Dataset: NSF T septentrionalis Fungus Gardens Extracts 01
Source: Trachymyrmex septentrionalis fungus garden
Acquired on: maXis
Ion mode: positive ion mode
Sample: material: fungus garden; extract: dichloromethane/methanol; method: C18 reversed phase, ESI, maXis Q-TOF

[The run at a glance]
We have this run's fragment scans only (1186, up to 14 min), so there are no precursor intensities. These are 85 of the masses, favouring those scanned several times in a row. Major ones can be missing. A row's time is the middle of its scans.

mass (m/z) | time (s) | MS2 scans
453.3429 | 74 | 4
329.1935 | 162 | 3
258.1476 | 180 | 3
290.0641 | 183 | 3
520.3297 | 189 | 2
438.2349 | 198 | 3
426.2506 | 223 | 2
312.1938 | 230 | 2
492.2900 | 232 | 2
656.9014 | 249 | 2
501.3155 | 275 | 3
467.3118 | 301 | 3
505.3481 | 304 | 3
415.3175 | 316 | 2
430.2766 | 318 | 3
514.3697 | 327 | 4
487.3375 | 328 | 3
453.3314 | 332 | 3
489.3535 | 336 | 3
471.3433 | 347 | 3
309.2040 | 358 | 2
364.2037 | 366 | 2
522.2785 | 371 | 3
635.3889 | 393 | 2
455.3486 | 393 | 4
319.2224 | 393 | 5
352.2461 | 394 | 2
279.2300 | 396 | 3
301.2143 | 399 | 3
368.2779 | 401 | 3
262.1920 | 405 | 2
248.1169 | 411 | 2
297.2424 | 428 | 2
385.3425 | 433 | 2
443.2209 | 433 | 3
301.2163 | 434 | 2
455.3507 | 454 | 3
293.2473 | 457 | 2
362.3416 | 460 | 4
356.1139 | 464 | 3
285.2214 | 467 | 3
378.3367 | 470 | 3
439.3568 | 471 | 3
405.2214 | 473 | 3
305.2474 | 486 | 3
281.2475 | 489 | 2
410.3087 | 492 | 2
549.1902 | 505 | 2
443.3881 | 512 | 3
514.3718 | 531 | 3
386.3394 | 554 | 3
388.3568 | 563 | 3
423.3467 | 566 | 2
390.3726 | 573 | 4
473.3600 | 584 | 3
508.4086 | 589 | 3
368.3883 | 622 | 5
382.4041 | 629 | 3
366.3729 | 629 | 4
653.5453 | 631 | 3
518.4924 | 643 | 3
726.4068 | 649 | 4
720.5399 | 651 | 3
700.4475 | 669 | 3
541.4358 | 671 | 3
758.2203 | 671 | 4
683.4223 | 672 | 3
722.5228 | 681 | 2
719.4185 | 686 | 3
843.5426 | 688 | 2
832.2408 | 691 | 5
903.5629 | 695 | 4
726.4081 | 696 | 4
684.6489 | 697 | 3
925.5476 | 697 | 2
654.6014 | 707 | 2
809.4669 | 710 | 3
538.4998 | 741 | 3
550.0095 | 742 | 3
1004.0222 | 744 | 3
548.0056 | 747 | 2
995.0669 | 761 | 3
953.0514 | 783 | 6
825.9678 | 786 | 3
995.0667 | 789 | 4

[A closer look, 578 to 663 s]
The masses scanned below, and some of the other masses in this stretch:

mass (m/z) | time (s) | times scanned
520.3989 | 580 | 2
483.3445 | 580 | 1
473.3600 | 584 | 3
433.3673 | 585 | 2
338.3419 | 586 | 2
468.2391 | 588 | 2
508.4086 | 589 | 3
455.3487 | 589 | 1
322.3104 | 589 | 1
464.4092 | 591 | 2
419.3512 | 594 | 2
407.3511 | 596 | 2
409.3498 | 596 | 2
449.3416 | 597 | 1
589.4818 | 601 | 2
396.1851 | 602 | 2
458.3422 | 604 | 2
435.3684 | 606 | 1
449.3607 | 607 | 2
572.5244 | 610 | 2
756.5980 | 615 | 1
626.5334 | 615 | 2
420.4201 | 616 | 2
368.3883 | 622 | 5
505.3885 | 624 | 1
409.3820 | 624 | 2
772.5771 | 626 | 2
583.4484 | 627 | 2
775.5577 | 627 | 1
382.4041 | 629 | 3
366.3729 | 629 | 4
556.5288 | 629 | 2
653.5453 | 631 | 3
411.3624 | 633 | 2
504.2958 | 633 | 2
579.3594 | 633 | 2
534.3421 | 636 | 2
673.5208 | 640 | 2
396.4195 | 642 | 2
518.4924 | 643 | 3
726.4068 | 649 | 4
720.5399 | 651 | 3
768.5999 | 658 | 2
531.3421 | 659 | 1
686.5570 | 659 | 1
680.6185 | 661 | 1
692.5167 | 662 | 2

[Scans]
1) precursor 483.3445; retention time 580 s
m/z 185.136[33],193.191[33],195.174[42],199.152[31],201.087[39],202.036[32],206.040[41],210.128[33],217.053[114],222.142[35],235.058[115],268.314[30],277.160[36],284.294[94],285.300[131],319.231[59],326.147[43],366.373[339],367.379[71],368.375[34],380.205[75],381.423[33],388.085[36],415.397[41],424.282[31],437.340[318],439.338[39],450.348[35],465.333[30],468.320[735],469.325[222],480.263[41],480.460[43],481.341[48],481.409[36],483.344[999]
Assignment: Neutral losses: CH2O2 to 437.340. Ion formula probably C31H47O4+. A better scan would help confirm this.

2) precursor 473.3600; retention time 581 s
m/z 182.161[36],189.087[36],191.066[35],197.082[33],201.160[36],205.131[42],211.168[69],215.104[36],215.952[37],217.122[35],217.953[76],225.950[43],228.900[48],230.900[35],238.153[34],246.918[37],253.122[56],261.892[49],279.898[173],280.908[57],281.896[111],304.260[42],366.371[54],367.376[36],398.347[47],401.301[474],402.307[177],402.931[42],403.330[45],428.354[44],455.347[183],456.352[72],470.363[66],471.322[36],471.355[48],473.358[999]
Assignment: Tentative formulas, best first: C25H49N2O6+, score 0.25.

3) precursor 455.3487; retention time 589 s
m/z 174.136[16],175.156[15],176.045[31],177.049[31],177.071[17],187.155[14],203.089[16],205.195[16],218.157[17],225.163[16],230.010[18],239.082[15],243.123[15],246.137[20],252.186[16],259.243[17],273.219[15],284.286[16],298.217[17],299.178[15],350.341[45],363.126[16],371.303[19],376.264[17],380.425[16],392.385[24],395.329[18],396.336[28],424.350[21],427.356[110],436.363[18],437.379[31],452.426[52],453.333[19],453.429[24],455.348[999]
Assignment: Neutral losses: C2H4O2 to 395.329. Ion formula probably C28H48NaO3+. Another ion of the same compound would help confirm this.

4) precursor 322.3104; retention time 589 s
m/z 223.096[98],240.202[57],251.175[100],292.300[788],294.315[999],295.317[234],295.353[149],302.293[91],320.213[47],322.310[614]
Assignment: Neutral losses: CO to 294.315, CH2O to 292.300. Ion formula probably C21H40NO+.

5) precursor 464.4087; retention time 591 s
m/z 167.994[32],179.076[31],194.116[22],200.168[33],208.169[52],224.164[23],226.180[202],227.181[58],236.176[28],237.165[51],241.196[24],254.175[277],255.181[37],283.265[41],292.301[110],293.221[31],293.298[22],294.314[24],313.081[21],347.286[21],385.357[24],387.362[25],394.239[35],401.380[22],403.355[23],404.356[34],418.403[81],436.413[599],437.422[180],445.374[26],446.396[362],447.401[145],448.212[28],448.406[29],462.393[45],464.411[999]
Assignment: Neutral losses: CO to 436.413, CH2O2 to 418.403. Composition C29H54NO3+; not identified further. A better scan would help confirm this.

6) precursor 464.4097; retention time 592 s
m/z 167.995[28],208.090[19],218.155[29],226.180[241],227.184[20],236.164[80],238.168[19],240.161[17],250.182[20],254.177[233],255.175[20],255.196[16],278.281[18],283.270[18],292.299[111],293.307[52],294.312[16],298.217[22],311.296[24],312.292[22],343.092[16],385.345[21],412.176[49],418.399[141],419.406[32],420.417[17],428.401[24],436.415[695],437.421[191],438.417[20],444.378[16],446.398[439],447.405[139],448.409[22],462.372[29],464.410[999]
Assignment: Assigned product ions: 446.398 C29H52NO2+, 436.415 C28H54NO2+, 292.299 C20H38N+, 226.180 C13H24NO2+. Composition C29H54NO3+; not identified further.

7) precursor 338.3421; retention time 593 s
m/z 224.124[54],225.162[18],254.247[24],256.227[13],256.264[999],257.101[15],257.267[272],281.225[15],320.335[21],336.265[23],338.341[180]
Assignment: Likely formula C22H43NO ([M+H]+, ion C22H44NO+).
Chance of each structure for C22H43NO [M+H]+:
- N-cyclohexylhexadecanamide, CCCCCCCCCCCCCCCC(=O)NC1CCCCC1 (34%)
- something else (66%)

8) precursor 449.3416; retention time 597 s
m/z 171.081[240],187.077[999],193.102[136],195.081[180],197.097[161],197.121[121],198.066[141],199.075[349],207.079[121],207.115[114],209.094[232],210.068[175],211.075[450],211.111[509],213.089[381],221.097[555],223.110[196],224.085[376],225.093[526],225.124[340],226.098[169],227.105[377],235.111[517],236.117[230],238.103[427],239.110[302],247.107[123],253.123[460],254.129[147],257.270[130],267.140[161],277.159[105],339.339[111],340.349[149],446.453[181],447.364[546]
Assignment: Ion formula probably C31H45O2+. A better scan would help confirm this.

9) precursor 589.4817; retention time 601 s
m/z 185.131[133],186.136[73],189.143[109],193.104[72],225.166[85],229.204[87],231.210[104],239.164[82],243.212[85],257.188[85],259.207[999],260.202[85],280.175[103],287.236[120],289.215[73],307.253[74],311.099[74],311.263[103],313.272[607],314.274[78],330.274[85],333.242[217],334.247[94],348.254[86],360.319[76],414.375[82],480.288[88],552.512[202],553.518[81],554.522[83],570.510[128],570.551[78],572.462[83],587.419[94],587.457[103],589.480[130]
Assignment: Fragment formulas: 333.242 C21H33O3+, 313.272 C19H37O3+, 185.131 C14H17+. Ion formula probably C37H65O5+.

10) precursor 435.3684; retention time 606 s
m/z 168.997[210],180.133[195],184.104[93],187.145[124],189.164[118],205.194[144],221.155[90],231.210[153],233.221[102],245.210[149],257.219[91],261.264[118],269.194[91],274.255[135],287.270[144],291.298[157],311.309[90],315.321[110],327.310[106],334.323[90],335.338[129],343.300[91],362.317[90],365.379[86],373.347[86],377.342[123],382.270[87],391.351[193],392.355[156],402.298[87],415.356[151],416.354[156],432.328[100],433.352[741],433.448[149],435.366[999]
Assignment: Tentative formulas, best first: C25H47N4O2+, score 0.12.

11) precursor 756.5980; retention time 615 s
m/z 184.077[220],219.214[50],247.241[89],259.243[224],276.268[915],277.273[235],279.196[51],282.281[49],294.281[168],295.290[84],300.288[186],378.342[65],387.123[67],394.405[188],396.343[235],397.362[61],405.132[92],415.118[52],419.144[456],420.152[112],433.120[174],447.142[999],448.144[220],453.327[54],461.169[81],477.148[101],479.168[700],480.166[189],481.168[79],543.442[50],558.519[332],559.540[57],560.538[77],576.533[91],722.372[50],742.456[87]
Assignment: Ion formula probably C43H82NO9+. A better scan would help confirm this. Much of the strong signal is not assigned to this ion.

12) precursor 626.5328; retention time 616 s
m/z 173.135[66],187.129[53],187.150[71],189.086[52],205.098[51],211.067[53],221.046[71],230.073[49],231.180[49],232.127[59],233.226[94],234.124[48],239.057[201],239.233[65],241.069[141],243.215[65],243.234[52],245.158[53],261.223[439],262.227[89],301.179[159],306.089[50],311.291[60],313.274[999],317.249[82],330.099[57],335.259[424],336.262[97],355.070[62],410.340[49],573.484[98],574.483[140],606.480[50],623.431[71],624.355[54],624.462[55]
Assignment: Ion formula probably C37H72NO6+. A better scan would help confirm this.

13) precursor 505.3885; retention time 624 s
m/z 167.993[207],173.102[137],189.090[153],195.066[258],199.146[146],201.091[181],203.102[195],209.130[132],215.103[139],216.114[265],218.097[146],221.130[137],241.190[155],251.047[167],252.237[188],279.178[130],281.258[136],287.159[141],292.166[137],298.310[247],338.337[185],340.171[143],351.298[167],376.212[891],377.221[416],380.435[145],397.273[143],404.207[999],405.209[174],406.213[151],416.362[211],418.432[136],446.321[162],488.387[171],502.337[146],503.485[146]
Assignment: Fragment formulas: 201.091 C13H13O2+, 195.066 C10H11O4+. Ion formula probably C31H53O5+. Much of the strong signal is not assigned to this ion.

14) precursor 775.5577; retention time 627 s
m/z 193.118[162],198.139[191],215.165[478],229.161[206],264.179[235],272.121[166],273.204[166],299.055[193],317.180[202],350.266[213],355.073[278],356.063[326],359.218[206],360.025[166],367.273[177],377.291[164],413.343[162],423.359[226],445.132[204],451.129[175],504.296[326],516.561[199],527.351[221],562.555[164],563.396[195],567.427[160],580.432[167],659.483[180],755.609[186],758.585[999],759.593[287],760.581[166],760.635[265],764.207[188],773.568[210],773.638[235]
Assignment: Ion formula probably C46H79O7S+. A better scan would help confirm this.

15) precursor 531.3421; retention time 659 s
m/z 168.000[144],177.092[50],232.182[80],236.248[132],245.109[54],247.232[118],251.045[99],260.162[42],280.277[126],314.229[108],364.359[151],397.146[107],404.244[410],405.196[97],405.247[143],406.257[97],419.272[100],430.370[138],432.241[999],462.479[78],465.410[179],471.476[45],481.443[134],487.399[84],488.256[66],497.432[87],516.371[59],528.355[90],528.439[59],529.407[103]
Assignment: Tentative formulas, best first: C30H47N2O6+, score 0.10.

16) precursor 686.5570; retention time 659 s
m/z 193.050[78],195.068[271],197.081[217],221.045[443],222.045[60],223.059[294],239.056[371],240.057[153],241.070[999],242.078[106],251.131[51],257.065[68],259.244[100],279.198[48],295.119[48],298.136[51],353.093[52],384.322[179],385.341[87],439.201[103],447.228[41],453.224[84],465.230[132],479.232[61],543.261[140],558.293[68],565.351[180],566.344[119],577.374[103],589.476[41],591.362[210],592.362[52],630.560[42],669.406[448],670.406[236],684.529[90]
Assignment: Ion formula probably C39H76NO8+. A better scan would help confirm this.

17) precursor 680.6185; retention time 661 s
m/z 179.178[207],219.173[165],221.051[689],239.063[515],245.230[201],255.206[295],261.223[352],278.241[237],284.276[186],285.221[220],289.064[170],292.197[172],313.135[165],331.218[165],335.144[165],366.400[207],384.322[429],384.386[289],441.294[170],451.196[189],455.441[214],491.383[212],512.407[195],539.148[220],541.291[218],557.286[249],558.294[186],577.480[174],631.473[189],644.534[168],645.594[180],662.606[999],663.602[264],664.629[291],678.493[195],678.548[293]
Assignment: Peaks explained: 662.606 C42H80NO4+, 285.221 C20H29O+. Ion formula probably C42H82NO5+. Much of the strong signal is not assigned to this ion.

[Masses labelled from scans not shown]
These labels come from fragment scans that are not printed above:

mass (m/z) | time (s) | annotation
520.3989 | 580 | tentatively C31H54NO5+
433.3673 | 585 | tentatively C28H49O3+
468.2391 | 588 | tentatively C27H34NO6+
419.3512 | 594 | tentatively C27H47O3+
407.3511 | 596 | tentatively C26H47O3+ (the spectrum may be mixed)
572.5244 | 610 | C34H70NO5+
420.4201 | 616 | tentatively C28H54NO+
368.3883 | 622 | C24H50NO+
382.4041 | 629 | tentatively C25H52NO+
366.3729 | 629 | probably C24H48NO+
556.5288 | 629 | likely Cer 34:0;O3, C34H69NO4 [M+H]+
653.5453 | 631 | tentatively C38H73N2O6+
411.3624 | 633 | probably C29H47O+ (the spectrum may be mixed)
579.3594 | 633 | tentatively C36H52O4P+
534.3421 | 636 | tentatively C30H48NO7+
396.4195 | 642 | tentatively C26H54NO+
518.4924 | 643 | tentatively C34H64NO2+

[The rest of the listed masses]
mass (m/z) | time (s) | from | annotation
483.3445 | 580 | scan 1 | tentatively C31H47O4+
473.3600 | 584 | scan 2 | unknown
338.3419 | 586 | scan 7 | probably C22H43NO [M+H]+
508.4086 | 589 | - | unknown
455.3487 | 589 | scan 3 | tentatively C28H48NaO3+
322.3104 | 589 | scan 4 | tentatively C21H40NO+
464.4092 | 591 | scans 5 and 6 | probably C29H54NO3+
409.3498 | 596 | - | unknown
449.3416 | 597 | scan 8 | tentatively C31H45O2+
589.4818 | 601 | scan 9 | tentatively C37H65O5+
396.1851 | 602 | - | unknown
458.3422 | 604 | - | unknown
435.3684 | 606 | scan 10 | unknown
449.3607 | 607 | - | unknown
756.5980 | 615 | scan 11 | tentatively C43H82NO9+ (the spectrum may be mixed)
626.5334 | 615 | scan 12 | tentatively C37H72NO6+
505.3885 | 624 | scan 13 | tentatively C31H53O5+ (the spectrum may be mixed)
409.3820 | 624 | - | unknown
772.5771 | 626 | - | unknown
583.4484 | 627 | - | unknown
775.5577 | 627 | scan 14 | tentatively C46H79O7S+
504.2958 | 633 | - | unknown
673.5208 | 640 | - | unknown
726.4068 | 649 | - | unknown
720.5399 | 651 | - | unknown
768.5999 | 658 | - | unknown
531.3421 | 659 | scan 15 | unknown
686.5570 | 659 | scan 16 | tentatively C39H76NO8+
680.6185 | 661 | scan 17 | tentatively C42H82NO5+ (the spectrum may be mixed)
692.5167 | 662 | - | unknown